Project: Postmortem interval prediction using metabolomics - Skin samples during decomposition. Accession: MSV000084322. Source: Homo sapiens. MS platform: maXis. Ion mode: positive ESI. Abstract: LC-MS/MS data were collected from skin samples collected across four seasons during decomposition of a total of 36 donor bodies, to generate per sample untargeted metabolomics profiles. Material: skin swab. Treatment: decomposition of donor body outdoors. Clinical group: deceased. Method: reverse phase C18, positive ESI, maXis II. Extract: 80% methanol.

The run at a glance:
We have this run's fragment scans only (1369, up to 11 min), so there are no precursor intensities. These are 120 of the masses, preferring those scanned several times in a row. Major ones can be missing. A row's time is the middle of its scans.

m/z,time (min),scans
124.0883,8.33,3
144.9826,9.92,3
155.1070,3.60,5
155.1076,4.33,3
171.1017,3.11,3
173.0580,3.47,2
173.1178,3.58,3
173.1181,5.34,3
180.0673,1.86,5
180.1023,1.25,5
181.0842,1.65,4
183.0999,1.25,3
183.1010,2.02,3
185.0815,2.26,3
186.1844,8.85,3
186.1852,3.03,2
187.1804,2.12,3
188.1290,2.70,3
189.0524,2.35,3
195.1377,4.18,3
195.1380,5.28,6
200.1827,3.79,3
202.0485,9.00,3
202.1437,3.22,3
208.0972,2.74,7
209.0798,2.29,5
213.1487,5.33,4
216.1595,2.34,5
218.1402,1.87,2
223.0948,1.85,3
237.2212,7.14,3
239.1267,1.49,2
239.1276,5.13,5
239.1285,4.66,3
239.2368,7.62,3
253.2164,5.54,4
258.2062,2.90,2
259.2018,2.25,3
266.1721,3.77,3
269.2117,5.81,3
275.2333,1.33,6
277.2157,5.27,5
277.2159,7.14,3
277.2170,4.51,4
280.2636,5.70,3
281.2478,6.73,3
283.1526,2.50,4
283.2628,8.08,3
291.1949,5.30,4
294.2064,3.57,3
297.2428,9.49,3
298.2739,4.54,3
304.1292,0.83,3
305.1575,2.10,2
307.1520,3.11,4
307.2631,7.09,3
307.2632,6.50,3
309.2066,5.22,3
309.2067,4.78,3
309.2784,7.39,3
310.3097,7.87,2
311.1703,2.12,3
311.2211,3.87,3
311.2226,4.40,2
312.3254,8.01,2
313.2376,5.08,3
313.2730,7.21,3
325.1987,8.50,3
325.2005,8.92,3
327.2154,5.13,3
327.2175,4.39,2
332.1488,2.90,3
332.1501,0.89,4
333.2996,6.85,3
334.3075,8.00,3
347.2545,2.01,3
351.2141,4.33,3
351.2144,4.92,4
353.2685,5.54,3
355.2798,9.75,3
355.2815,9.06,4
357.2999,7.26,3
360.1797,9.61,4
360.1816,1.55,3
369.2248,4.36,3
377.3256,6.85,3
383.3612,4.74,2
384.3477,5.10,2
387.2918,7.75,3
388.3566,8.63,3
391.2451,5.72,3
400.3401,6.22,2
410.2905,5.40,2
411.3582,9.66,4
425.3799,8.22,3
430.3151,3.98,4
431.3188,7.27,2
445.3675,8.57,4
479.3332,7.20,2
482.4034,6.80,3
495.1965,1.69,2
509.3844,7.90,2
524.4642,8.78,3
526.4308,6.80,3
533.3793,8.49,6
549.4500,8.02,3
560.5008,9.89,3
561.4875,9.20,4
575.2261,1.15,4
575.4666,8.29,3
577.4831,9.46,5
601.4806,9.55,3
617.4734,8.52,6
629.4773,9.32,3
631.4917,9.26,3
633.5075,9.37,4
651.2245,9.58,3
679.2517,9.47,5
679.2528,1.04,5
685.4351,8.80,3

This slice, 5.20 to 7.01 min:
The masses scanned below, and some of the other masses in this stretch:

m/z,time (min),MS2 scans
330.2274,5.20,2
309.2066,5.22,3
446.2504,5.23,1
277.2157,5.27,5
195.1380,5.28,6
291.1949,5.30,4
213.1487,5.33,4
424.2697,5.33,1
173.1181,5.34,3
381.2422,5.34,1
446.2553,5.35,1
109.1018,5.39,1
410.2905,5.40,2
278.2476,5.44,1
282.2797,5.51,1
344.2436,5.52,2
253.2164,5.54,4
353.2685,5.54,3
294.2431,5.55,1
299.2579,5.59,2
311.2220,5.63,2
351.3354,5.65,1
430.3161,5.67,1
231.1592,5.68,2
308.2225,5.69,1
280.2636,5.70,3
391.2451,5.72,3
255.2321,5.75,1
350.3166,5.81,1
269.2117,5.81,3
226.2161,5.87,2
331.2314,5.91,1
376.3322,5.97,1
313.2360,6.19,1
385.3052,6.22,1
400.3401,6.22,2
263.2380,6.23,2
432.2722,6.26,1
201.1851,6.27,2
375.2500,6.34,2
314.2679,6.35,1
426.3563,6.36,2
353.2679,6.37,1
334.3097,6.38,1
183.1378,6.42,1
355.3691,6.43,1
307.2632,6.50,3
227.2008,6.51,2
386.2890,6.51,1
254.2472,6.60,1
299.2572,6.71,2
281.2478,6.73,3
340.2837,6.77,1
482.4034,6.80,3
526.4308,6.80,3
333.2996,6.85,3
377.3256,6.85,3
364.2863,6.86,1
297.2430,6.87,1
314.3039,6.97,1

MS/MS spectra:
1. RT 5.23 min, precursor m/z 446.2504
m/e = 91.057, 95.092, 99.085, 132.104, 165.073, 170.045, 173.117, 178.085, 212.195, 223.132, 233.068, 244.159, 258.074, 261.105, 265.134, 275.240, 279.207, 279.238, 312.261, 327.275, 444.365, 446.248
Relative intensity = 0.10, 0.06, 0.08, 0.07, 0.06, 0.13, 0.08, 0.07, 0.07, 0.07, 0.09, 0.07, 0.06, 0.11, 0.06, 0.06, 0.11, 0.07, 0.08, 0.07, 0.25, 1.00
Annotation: Tentative composition C23H37NNaO6+. This ion alone may not settle the call.

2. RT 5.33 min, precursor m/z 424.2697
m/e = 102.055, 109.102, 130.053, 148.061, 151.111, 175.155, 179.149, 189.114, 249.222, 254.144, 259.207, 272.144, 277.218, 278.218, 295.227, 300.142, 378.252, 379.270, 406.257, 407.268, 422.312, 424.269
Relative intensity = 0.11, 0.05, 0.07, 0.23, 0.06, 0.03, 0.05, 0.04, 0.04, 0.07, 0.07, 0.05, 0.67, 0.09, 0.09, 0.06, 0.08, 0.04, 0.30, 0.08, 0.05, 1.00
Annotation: Tentative composition C23H38NO6+. Estimated probability 0.79.
Peaks:
424.269 = C23H38NO6+ precursor
406.257 = C23H36NO5+
300.142 = C14H22NO6+
295.227 = C18H31O3+
277.218 = C18H29O2+
259.207 = C18H27O+
249.222 = C17H29O+
189.114 = C9H17O4+
151.111 = C10H15O+
148.061 = C5H10NO4+
109.102 = C8H13+
102.055 = C4H8NO2+

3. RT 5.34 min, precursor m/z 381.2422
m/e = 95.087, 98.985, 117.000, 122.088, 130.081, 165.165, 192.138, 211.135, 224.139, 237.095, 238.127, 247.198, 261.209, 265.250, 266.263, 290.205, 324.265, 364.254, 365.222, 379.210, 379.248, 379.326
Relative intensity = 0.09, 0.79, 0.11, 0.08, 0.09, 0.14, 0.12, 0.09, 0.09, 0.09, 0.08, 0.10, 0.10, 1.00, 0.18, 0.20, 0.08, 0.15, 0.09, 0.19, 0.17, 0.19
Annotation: By mass alone: 165.165 C12H21+, 95.087 C7H11+.

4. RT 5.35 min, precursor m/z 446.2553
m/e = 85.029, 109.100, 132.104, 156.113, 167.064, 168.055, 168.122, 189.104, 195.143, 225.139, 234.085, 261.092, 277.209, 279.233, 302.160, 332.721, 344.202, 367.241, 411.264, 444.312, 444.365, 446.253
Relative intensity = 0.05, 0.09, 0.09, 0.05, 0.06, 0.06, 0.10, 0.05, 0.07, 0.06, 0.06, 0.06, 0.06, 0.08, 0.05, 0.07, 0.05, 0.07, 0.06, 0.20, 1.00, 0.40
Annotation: Tentative composition C23H37NNaO6+. This ion alone may not settle the call. Some main peaks are unassigned, so the spectrum may be mixed.

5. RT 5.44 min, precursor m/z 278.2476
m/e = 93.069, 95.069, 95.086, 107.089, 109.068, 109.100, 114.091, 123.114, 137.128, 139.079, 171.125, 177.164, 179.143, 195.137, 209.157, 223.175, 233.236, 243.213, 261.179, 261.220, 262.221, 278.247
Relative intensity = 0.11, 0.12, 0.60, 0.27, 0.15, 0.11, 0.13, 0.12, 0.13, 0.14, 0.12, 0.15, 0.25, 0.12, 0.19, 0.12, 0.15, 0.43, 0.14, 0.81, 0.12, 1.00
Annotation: Tentative composition C18H32NO+.

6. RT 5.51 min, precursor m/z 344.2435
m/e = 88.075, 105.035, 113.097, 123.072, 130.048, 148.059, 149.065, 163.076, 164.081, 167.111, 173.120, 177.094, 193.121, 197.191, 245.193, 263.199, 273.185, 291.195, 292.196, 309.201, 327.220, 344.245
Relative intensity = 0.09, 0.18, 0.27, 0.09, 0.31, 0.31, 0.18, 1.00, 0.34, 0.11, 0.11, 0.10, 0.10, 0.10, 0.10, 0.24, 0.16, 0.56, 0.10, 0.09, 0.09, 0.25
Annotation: Tentative composition C18H34NO5+. This spectrum alone may not be enough to confirm it. Estimated probability 0.65.
Peaks:
344.245 = C18H34NO5+ precursor
327.220 = C18H31O5+
291.195 = C18H27O3+
273.185 = C18H25O2+
263.199 = C17H27O2+
245.193 = C17H25O+
197.191 = C13H25O+
163.076 = C10H11O2+
113.097 = C7H13O+
105.035 = C7H5O+

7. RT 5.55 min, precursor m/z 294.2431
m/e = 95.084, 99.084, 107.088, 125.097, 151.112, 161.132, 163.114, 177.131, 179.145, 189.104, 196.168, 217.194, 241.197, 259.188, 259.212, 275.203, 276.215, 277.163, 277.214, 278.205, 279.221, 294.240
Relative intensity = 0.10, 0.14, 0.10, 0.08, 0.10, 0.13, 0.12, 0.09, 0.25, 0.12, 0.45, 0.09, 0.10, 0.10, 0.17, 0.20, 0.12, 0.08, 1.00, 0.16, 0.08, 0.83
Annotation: Ion formula C18H32NO2+; adduct and structure open. Estimated probability 0.95.
Peaks:
294.240 = C18H32NO2+ precursor
277.214 = C18H29O2+
241.197 = C18H25+
217.194 = C16H25+
196.168 = C12H22NO+
179.145 = C12H19O+
163.114 = C11H15O+
161.132 = C12H17+
151.112 = C10H15O+
125.097 = C8H13O+
95.084 = C7H11+
Chance of each structure for C18H28O2 [M+NH4]+:
19 norandrosterone, CC12CCC3C4CCC(O)CC4CCC3C1CCC2=O: 0.10
something else: 0.90

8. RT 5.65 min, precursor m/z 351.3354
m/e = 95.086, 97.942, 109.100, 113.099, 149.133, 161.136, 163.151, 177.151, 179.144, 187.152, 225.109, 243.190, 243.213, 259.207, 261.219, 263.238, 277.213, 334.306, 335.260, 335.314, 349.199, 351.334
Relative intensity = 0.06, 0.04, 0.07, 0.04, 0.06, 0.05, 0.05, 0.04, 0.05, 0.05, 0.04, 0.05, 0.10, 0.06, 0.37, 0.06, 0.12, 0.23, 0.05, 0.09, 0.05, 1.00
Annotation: Ion formula C22H43N2O+; adduct and structure open. A better scan would help confirm this.

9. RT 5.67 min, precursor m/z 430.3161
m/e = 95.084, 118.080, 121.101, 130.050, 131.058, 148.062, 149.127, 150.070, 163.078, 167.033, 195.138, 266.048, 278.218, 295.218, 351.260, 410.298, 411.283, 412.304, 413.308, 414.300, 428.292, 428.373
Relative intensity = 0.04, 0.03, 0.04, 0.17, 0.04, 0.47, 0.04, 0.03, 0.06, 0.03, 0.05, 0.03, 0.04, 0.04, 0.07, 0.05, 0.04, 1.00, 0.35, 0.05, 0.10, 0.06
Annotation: C23H44NO6+; most likely C23H43NO6 as [M+H]+. No structure assigned. Estimated probability 0.94.
Peaks:
412.304 = C23H42NO5+
195.138 = C12H19O2+
148.062 = C5H10NO4+
130.050 = C5H8NO3+
95.084 = C7H11+

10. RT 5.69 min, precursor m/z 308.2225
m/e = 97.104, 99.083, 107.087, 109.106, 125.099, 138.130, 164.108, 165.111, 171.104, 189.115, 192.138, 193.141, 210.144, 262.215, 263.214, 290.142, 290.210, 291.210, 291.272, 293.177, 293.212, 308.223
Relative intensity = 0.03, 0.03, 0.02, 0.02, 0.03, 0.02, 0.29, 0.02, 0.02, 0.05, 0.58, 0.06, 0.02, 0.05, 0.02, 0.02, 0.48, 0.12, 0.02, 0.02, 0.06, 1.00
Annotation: C18H30NO3+; most likely C18H29NO3 as [M+H]+. No structure assigned. Estimated probability 0.95.
Peaks:
308.223 = C18H30NO3+ precursor
290.210 = C18H28NO2+
262.215 = C17H28NO+
192.138 = C12H18NO+
164.108 = C10H14NO+
Chance of each structure for C18H29NO3 [M+H]+:
CCCCCc1ccc(C(=O)CCCCCCCC(=O)O)[nH]1 (in silico): 0.15
something else: 0.85

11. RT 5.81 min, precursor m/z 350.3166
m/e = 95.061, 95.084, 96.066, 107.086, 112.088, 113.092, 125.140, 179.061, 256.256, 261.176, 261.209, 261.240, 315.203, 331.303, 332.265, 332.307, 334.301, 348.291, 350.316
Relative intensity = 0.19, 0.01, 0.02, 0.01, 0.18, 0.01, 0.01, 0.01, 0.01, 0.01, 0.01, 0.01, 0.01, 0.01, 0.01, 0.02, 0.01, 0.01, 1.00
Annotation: C21H40N3O+; most likely C21H39N3O as [M+H]+. No structure assigned. Estimated probability 0.98. Class: Fatty Acyls.
Peaks:
350.316 = C21H40N3O+ precursor
332.307 = C21H38N3+
112.088 = C5H10N3+
95.084 = C7H11+
95.061 = C5H7N2+

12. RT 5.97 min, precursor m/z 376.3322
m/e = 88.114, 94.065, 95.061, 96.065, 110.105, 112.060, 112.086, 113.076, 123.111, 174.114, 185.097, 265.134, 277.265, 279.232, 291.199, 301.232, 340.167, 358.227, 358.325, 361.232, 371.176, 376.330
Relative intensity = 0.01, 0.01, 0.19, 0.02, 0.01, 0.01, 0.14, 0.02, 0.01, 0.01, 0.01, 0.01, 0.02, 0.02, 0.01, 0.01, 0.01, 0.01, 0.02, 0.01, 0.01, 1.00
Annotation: Likely histamine-C18:1, CCCCCCCCC=CCCCCCCCC(=O)NCCc1ncc[nH]1 or a close isomer (C23H41N3O, [M+H]+). Estimated probability 0.75. Class: Fatty Acyls.
Peaks:
376.330 = C23H42N3O+ precursor
358.325 = C23H40N3+
277.265 = C18H33N2+
185.097 = C13H13O+
112.086 = C5H10N3+
95.061 = C5H7N2+
94.065 = C6H8N+
88.114 = C5H14N+
Chance of each structure for C23H41N3O [M+H]+:
histamine-C18:1, CCCCCCCCC=CCCCCCCCC(=O)NCCc1ncc[nH]1: 0.21
something else: 0.79

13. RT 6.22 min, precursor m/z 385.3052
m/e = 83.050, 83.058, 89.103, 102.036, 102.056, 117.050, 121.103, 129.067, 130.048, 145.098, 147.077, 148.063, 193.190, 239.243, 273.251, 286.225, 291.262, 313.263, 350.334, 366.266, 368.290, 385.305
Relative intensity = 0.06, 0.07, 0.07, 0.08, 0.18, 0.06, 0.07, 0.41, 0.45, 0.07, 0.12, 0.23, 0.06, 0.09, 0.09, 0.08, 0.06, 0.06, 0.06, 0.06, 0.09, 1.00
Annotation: Tentatively Gln-C16:0, CCCCCCCCCCCCCCCC(=O)NC(CCC(N)=O)C(=O)O or a related isomer (C21H40N2O4, [M+H]+). Estimated probability 0.58. Class: Carboxylic acids and derivatives.
Peaks:
385.305 = C21H41N2O4+ precursor
313.263 = C21H33N2+
291.262 = C15H35N2O3+
273.251 = C15H33N2O2+
147.077 = C5H11N2O3+
145.098 = C6H13N2O2+
130.048 = C5H8NO3+
129.067 = C5H9N2O2+
121.103 = C9H13+
102.056 = C4H8NO2+
83.050 = C5H7O+
Chance of each structure for C21H40N2O4 [M+H]+:
Gln-C16:0, CCCCCCCCCCCCCCCC(=O)NC(CCC(N)=O)C(=O)O: 0.21
5-amino-4-(hexadecanoylamino)-5-oxopentanoic acid, CCCCCCCCCCCCCCCC(=O)NC(CCC(=O)O)C(N)=O: 0.06
butan-2-yl (2S)-5-amino-2-(dodecanoylamino)-5-oxopentanoate, CCCCCCCCCCCC(=O)NC(CCC(N)=O)C(=O)OC(C)CC: 0.04
something else: 0.69

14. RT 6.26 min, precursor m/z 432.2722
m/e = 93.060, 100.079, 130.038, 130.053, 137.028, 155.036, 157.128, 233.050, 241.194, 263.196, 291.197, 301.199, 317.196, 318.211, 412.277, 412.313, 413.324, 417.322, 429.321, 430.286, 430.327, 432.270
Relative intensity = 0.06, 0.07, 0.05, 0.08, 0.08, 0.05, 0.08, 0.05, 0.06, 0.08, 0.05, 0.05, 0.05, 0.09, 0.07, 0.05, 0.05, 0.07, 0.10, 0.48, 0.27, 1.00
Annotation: Ion formula C23H39NNaO5+; adduct and structure open. This ion alone may not settle the call.

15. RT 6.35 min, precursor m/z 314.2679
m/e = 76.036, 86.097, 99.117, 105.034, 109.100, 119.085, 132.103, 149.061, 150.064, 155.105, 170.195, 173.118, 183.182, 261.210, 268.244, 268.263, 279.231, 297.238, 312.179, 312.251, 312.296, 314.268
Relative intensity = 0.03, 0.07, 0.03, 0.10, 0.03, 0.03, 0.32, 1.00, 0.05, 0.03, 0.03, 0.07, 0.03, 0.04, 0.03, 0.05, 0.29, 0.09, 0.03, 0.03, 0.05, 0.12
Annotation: Ion formula C18H36NO3+; adduct and structure open.

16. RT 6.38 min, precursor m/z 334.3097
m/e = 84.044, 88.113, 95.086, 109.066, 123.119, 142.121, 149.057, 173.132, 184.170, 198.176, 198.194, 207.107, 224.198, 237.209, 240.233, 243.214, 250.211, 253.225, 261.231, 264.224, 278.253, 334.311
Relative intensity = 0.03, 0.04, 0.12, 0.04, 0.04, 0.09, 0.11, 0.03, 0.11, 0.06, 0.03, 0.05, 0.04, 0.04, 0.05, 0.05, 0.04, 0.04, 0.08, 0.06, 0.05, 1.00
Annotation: By mass alone: 123.119 C9H15+, 109.066 C7H9O+, 95.086 C7H11+, 88.113 C5H14N+.

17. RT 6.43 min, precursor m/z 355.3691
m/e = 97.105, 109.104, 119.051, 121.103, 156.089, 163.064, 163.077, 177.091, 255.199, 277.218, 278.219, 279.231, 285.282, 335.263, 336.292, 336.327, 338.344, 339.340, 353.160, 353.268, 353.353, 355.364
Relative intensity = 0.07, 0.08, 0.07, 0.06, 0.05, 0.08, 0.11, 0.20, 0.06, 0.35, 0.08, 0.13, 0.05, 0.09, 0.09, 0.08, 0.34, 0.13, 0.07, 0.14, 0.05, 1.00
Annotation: Mass differences fit NH3 to 338.344. By mass alone: 121.103 C9H13+.

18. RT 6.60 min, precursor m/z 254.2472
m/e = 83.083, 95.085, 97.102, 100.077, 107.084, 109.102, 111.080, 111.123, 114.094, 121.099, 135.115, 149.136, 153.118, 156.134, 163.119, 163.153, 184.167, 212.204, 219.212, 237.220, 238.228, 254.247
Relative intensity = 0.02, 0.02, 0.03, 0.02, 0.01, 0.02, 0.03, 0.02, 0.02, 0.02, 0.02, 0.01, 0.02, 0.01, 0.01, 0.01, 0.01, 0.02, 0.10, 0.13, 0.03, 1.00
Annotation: Ion formula C16H32NO+; adduct and structure open. Estimated probability 0.92.
Peaks:
254.247 = C16H32NO+ precursor
237.220 = C16H29O+
219.212 = C16H27+
135.115 = C10H15+
111.080 = C7H11O+
109.102 = C8H13+
100.077 = C5H10NO+
97.102 = C7H13+
95.085 = C7H11+

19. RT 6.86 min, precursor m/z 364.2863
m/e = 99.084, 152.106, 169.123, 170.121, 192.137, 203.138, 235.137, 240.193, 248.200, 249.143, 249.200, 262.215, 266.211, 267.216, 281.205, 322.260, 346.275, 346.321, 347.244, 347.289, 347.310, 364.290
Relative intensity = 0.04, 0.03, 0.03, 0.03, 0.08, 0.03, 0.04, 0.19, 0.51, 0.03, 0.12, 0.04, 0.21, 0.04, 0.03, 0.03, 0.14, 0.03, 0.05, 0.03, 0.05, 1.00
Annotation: Mass differences fit H2O to 346.275.

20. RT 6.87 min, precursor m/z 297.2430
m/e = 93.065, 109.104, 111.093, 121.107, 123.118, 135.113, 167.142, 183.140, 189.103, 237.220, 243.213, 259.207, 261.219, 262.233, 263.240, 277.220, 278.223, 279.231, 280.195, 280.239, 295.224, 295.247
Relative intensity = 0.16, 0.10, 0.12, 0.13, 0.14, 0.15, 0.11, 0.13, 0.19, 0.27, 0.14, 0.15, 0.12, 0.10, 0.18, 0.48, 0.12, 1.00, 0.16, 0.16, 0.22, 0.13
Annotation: Tentative composition C18H33O3+.

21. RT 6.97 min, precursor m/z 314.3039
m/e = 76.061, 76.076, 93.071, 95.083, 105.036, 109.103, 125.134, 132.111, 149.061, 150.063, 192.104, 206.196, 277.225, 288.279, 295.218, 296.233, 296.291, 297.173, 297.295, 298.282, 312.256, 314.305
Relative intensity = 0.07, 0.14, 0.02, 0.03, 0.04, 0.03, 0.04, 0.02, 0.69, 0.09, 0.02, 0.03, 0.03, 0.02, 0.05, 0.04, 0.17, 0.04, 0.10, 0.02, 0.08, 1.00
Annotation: C19H40NO2+; most likely C19H39NO2 as [M+H]+. No structure assigned.

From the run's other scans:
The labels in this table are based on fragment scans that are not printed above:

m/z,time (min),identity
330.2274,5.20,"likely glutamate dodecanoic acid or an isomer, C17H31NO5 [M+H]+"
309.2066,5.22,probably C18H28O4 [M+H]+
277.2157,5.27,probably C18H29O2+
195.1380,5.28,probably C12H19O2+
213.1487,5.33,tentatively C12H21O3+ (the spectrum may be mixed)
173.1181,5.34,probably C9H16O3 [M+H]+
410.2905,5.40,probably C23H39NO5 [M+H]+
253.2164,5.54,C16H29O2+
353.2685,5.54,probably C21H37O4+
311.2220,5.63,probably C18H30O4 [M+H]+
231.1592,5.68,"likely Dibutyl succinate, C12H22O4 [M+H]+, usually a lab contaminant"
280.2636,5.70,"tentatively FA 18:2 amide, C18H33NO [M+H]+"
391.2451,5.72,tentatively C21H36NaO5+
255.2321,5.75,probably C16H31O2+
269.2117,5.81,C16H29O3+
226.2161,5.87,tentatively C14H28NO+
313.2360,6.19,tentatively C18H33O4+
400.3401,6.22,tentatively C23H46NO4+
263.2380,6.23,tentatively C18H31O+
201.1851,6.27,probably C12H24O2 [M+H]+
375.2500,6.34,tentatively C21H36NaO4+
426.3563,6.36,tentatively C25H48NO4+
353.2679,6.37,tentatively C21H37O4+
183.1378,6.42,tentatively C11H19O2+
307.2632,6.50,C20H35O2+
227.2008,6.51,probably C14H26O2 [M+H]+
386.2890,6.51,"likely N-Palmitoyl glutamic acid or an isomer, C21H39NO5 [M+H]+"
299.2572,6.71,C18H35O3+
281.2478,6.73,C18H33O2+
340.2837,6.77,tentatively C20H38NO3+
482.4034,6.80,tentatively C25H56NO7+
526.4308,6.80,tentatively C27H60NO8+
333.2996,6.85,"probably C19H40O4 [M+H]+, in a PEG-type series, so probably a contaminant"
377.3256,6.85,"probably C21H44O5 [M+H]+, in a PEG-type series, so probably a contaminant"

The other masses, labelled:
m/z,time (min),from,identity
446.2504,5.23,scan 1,tentatively C23H37NNaO6+
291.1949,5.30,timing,probably [M+H-H2O]+ of the molecule that gives 309.2066 (C18H28O4)
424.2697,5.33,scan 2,tentatively C23H38NO6+
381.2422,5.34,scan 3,unknown
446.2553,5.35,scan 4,tentatively C23H37NNaO6+ (the spectrum may be mixed)
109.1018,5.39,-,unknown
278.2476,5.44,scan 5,tentatively C18H32NO+
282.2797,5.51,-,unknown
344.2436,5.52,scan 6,tentatively C18H34NO5+
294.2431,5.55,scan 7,C18H32NO2+
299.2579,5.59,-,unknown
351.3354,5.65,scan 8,probably C22H43N2O+
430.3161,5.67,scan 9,probably C23H43NO6 [M+H]+
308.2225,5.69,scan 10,probably C18H29NO3 [M+H]+
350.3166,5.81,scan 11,probably C21H39N3O [M+H]+
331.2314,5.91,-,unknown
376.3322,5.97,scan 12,"likely histamine-C18:1 or an isomer, C23H41N3O [M+H]+"
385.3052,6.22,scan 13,"tentatively Gln-C16:0 or an isomer, C21H40N2O4 [M+H]+"
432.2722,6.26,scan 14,probably C23H39NNaO5+
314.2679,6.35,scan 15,probably C18H36NO3+
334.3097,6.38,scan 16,unknown
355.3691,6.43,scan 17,unknown
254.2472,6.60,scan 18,C16H32NO+
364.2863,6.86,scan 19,unknown
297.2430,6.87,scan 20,tentatively C18H33O3+
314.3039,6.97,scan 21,probably C19H39NO2 [M+H]+

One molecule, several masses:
- At 5.22 min, 2 masses probably come from one molecule, C18H28O4: 309.2066 [M+H]+ and 291.1949 [M+H-H2O]+.